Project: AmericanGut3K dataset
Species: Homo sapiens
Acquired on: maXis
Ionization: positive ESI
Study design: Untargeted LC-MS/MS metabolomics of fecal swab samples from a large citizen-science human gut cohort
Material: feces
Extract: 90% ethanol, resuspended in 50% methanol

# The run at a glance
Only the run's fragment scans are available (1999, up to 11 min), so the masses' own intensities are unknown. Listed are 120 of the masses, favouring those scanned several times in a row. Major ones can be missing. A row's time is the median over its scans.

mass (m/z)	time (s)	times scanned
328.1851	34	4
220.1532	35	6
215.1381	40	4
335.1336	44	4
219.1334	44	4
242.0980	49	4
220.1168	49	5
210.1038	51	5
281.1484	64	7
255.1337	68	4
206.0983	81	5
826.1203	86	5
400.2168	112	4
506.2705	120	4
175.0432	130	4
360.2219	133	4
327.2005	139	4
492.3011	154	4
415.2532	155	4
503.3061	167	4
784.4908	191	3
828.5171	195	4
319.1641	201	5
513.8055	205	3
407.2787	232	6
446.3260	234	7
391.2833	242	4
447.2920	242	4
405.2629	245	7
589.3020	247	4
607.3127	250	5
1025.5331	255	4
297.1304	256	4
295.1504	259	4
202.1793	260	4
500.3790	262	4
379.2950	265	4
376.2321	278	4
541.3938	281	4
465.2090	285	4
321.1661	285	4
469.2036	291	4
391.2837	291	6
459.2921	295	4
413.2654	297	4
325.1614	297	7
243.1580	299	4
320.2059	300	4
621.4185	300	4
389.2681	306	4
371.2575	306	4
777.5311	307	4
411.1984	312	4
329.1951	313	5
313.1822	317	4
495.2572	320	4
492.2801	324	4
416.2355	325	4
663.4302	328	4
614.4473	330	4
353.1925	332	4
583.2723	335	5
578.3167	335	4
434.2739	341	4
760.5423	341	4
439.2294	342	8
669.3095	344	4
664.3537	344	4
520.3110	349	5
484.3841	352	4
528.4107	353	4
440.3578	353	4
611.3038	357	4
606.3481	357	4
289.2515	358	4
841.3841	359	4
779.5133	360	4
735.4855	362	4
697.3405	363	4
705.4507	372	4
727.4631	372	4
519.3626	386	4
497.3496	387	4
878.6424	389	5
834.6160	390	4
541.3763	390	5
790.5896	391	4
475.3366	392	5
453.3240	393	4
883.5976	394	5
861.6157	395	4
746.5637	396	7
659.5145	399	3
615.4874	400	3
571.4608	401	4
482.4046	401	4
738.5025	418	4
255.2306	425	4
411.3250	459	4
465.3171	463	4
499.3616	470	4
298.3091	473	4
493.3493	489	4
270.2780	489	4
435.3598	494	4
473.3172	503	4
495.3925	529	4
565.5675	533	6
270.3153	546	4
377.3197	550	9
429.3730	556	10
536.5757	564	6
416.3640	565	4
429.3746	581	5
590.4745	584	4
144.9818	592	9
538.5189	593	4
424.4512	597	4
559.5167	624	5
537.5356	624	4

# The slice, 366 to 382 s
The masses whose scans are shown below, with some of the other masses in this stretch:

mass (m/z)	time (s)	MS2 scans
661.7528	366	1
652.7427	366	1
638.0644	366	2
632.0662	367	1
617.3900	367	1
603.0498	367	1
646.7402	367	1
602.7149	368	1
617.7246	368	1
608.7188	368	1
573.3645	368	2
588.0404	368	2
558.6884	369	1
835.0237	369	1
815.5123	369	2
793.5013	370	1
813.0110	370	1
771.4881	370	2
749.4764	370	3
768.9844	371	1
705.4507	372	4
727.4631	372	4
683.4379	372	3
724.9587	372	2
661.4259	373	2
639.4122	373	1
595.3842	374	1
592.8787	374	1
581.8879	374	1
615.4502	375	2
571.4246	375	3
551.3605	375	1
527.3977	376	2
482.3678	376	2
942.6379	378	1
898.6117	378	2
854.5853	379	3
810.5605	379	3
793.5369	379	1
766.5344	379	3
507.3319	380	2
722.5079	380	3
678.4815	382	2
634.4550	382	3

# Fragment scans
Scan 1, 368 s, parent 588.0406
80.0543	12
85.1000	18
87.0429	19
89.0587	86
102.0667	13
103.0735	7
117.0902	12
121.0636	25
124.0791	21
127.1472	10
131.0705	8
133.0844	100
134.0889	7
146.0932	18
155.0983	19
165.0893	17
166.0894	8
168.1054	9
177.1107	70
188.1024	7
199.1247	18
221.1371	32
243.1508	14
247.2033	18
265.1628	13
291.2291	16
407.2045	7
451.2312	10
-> Fragments with one fitting formula: 127.1472 C9H19+, 89.0587 C4H9O2+, 87.0429 C4H7O2+, 85.1000 C6H13+. No formula scored well. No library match.

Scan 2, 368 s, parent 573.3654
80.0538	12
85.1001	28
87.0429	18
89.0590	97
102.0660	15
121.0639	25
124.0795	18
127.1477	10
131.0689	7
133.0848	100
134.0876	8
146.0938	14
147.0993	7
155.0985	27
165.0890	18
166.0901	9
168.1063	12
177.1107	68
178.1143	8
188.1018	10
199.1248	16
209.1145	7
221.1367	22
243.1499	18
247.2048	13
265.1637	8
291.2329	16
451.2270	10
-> Ion C30H53O10+, likely [M+H]+ of C30H52O10; structure open.
Fragment ions: 265.1637 C12H25O6+; 247.2048 C17H27O+; 221.1367 C10H21O5+; 209.1145 C12H17O3+; 165.0890 C10H13O2+; 133.0848 C6H13O3+; 131.0689 C6H11O3+; 127.1477 C9H19+; 121.0639 C8H9O+; 89.0590 C4H9O2+; 87.0429 C4H7O2+; 85.1001 C6H13+

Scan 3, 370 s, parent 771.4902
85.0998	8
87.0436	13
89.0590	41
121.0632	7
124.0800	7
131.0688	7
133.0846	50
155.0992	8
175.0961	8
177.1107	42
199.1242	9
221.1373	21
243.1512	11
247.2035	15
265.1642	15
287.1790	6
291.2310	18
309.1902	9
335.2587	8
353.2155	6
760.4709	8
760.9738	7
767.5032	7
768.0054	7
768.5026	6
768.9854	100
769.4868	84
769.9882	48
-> Ion formula probably C39H72NaO13+. This scan alone may not settle the call.

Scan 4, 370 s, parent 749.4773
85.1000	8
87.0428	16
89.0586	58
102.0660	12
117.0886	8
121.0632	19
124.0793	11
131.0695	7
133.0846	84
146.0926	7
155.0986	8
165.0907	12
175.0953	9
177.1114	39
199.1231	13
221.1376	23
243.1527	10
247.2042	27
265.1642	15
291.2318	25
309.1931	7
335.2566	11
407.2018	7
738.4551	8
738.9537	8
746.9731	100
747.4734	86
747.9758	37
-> Fragments with one fitting formula: 165.0907 C10H13O2+, 89.0586 C4H9O2+, 87.0428 C4H7O2+, 85.1000 C6H13+. No formula scored well. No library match.

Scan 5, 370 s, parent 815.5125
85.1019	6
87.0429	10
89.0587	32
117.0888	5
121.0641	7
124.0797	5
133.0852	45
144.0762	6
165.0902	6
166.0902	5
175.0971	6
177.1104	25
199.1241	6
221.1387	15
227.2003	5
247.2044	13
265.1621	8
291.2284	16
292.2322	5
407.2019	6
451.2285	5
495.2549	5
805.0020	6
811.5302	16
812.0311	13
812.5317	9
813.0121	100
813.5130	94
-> Fragments with one fitting formula: 89.0587 C4H9O2+, 87.0429 C4H7O2+. No formula scored well. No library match.

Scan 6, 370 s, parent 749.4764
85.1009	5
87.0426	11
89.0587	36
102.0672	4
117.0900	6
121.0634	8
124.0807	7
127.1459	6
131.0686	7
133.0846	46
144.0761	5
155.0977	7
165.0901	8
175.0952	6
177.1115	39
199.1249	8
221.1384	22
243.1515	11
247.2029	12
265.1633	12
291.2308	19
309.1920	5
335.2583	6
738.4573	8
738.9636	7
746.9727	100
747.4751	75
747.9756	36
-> Fragments with one fitting formula: 89.0587 C4H9O2+, 87.0426 C4H7O2+, 85.1009 C6H13+. No formula scored well. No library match.

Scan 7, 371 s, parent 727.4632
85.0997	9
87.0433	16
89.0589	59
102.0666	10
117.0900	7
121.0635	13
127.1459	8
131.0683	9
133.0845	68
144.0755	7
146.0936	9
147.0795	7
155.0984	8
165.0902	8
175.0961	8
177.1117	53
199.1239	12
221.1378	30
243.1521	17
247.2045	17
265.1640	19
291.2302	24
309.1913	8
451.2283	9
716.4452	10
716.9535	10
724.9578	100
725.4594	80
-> Fragments with one fitting formula: 89.0589 C4H9O2+, 87.0433 C4H7O2+, 85.0997 C6H13+. No formula scored well. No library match.

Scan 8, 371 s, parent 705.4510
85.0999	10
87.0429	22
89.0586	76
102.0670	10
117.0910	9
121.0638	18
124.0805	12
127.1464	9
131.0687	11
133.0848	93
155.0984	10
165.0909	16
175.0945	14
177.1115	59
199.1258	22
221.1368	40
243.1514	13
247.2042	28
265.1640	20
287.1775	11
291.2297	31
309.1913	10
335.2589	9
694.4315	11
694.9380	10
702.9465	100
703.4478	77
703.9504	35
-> Fragments with one fitting formula: 165.0909 C10H13O2+, 127.1464 C9H19+, 117.0910 C6H13O2+, 89.0586 C4H9O2+, 87.0429 C4H7O2+, 85.0999 C6H13+. No formula scored well. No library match.

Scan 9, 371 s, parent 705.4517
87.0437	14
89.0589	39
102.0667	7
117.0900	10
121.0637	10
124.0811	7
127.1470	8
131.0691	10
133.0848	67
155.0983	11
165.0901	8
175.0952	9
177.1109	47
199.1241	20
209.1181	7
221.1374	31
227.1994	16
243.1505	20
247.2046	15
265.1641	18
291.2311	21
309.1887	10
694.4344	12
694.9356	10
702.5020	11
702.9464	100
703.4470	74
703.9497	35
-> Fragments with one fitting formula: 127.1470 C9H19+, 89.0589 C4H9O2+, 87.0437 C4H7O2+. No formula scored well. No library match.

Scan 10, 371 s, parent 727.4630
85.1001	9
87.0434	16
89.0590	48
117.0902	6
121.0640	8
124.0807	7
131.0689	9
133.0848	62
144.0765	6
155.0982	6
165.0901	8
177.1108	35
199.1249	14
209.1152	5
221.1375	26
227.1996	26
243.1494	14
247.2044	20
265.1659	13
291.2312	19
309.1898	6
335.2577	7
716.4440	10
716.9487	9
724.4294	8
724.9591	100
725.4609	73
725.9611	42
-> Fragments with one fitting formula: 89.0590 C4H9O2+, 87.0434 C4H7O2+, 85.1001 C6H13+. No formula scored well. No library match.

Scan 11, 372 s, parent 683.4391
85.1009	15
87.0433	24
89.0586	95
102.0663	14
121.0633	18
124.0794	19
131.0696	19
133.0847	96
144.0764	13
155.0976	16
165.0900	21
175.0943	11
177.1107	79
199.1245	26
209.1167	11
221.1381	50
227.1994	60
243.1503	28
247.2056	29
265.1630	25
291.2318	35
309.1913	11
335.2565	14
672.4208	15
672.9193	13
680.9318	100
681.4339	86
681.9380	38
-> Fragments with one fitting formula: 131.0696 C6H11O3+, 89.0586 C4H9O2+, 87.0433 C4H7O2+, 85.1009 C6H13+. No formula scored well. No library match.

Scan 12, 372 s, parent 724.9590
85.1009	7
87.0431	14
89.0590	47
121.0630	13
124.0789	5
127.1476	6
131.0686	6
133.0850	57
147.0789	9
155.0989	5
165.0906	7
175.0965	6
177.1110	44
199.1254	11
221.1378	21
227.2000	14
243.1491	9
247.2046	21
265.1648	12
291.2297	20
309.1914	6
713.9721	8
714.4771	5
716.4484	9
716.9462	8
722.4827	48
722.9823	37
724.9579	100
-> Fragments with one fitting formula: 127.1476 C9H19+, 89.0590 C4H9O2+, 87.0431 C4H7O2+, 85.1009 C6H13+. No formula scored well. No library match.

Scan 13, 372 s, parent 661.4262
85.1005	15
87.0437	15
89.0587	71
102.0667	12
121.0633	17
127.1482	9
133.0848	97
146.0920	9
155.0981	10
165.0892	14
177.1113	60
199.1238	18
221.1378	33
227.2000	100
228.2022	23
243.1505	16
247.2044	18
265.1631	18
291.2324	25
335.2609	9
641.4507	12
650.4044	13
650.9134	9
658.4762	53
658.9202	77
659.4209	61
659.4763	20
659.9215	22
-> Fragments with one fitting formula: 127.1482 C9H19+, 89.0587 C4H9O2+, 87.0437 C4H7O2+, 85.1005 C6H13+. No formula scored well. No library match.

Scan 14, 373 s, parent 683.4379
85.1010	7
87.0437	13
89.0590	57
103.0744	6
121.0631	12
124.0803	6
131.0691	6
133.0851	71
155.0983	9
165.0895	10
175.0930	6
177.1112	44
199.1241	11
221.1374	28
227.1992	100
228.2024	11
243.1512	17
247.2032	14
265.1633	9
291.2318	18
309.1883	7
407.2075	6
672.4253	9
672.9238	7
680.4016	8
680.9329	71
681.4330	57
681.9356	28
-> Fragments with one fitting formula: 89.0590 C4H9O2+, 87.0437 C4H7O2+, 85.1010 C6H13+. No formula scored well. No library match.

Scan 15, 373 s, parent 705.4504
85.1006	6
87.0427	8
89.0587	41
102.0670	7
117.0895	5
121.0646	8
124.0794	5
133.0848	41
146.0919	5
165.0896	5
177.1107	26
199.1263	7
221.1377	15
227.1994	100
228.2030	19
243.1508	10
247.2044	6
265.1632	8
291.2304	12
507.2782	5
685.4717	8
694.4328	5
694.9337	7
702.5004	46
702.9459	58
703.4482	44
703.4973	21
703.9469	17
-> Fragments with one fitting formula: 121.0646 C8H9O+, 89.0587 C4H9O2+, 87.0427 C4H7O2+, 85.1006 C6H13+. No formula scored well. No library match.

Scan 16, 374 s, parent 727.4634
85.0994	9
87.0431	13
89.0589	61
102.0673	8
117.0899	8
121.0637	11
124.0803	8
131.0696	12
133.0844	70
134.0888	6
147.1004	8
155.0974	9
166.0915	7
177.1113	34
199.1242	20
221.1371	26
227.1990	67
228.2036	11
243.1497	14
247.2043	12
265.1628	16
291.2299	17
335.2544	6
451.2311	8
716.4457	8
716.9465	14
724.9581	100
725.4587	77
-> Fragments with one fitting formula: 89.0589 C4H9O2+, 87.0431 C4H7O2+. No formula scored well. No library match.

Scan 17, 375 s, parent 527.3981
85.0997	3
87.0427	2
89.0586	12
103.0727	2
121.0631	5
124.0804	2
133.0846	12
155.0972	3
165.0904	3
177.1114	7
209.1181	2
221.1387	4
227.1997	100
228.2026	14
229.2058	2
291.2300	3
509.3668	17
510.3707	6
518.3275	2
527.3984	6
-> Ion formula probably C26H56NO9+. What was isolated is the M+1 isotope of that ion.

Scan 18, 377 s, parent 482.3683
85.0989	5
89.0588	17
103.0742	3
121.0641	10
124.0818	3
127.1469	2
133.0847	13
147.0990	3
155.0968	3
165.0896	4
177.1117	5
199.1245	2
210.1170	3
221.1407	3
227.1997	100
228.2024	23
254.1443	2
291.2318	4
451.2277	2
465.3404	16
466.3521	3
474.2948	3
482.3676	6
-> Likely CCCCCCCCCCCC(=O)OCCOCCOCCOCCOCCOCCO or a close isomer (C24H48O8, [M+NH4]+). Likely class: Fatty Acyls.
Fragment ions: 482.3676 precursor; 465.3404 C24H49O8+ (NH3 lost); 227.1997 C14H27O2+; 133.0847 C6H13O3+; 121.0641 C8H9O+; 89.0588 C4H9O2+

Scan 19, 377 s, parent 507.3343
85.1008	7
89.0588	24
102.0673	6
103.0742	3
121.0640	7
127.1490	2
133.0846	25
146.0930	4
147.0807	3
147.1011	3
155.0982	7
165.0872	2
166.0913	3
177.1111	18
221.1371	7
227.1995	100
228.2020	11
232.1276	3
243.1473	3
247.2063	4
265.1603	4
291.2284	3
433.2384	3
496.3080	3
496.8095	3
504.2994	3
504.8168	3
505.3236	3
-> Fragments with one fitting formula: 89.0588 C4H9O2+, 85.1008 C6H13+. No formula scored well. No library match.

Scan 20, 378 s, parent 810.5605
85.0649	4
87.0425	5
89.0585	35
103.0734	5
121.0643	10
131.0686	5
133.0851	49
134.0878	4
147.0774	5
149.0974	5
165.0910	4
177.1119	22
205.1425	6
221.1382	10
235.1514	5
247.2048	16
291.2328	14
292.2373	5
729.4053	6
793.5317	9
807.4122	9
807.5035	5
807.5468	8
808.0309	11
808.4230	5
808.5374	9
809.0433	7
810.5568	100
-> Tentatively CCCCCCCCCc1ccc(OCCOCCOCCOCCOCCOCCOCCOCCOCCOCCOCCOCCOCCO)cc1 (C41H76O14, [M+NH4]+). This scan alone may not settle the call.
Chance of each structure for C41H76O14 [M+NH4]+: CCCCCCCCCc1ccc(OCCOCCOCCOCCOCCOCCOCCOCCOCCOCCOCCOCCOCCO)cc1: 0.61; something else: 0.39
Fragment ions: 810.5568 precursor; 247.2048 C17H27O+; 235.1514 C11H23O5+; 221.1382 C10H21O5+; 205.1425 C10H21O4+; 133.0851 C6H13O3+; 131.0686 C6H11O3+; 121.0643 C8H9O+; 89.0585 C4H9O2+; 87.0425 C4H7O2+; 85.0649 C5H9O+

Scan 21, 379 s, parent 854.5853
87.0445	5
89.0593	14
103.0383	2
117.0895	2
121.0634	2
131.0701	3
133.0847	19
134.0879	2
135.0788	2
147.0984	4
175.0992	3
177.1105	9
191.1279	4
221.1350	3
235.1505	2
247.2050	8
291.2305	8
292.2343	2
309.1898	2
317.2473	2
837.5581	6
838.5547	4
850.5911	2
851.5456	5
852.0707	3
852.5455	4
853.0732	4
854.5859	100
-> Fragments with one fitting formula: 131.0701 C6H11O3+, 103.0383 C4H7O3+, 89.0593 C4H9O2+, 87.0445 C4H7O2+. No formula scored well. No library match.

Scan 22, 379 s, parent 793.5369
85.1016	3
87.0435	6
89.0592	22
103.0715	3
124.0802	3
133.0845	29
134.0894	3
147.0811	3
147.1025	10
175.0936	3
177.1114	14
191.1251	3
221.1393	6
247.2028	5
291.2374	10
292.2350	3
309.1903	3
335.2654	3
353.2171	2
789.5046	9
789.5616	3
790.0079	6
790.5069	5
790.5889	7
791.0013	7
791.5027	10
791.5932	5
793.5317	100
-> Appears at about the same time as scan 20, and the two masses fit one molecule, C41H76O14, as [M+NH4]+ there and [M+H]+ here. From this scan alone: Fragments with one fitting formula: 89.0592 C4H9O2+, 87.0435 C4H7O2+, 85.1016 C6H13+. No formula scored well. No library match.

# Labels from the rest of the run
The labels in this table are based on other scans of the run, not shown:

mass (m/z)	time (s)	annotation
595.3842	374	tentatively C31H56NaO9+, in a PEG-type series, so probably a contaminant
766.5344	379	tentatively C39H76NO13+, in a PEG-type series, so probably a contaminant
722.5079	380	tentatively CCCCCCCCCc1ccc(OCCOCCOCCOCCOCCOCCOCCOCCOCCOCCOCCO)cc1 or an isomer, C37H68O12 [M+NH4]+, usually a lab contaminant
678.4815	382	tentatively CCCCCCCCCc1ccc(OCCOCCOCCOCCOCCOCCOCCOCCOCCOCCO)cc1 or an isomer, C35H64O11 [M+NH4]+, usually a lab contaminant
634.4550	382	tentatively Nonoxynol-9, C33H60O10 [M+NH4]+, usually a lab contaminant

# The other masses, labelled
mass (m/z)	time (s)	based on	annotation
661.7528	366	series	likely a PEG-type polymer or detergent, in a series with steps of C2H4O
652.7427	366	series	likely a PEG-type polymer or detergent, in a series with steps of C2H4O
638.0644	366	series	likely a PEG-type polymer or detergent, in a series with steps of C2H4O
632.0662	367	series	likely a PEG-type polymer or detergent, in a series with steps of C2H4O
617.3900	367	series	likely a PEG-type polymer or detergent, in a series with steps of C2H4O
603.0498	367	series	likely a PEG-type polymer or detergent, in a series with steps of C2H4O
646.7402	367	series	likely a PEG-type polymer or detergent, in a series with steps of C2H4O
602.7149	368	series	likely a PEG-type polymer or detergent, in a series with steps of C2H4O
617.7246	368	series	likely a PEG-type polymer or detergent, in a series with steps of C2H4O
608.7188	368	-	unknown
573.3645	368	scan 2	probably C30H52O10 [M+H]+, in a PEG-type series, so probably a contaminant
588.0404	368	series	likely a PEG-type polymer or detergent, in a series with steps of C2H4O
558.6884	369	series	likely a PEG-type polymer or detergent, in a series with steps of C2H4O
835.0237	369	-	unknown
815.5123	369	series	likely a PEG-type polymer or detergent, in a series with steps of C2H4O
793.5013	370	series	likely a PEG-type polymer or detergent, in a series with steps of C2H4O
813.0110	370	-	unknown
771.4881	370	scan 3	tentatively C39H72NaO13+, in a PEG-type series, so probably a contaminant
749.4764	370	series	likely a PEG-type polymer or detergent, in a series with steps of C2H4O
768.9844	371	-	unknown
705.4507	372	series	likely a PEG-type polymer or detergent, in a series with steps of C2H4O
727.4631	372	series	likely a PEG-type polymer or detergent, in a series with steps of C2H4O
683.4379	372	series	likely a PEG-type polymer or detergent, in a series with steps of C2H4O
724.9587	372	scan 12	unknown
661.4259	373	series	likely a PEG-type polymer or detergent, in a series with steps of C2H4O
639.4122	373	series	likely a PEG-type polymer or detergent, in a series with steps of C2H4O
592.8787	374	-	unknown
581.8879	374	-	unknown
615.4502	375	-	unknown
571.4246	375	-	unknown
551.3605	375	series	likely a PEG-type polymer or detergent, in a series with steps of C2H4O
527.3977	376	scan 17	perhaps an isotope peak of C26H56NO9+
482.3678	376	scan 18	likely CCCCCCCCCCCC(=O)OCCOCCOCCOCCOCCOCCO or an isomer, C24H48O8 [M+NH4]+, usually a lab contaminant
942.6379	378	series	likely a PEG-type polymer or detergent, in a series with steps of C2H4O
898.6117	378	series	likely a PEG-type polymer or detergent, in a series with steps of C2H4O
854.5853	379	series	likely a PEG-type polymer or detergent, in a series with steps of C2H4O
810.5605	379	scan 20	tentatively CCCCCCCCCc1ccc(OCCOCCOCCOCCOCCOCCOCCOCCOCCOCCOCCOCCOCCO)cc1, C41H76O14 [M+NH4]+, usually a lab contaminant
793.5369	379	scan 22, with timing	probably [M+H]+ of the molecule that gives 810.5605 (C41H76O14), usually a lab contaminant
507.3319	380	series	likely a PEG-type polymer or detergent, in a series with steps of C2H4O

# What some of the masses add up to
- At 379 s, 2 masses probably come from one molecule, tentatively CCCCCCCCCc1ccc(OCCOCCOCCOCCOCCOCCOCCOCCOCCOCCOCCOCCOCCO)cc1 (C41H76O14), usually a lab contaminant: 810.5605 [M+NH4]+ and 793.5369 [M+H]+.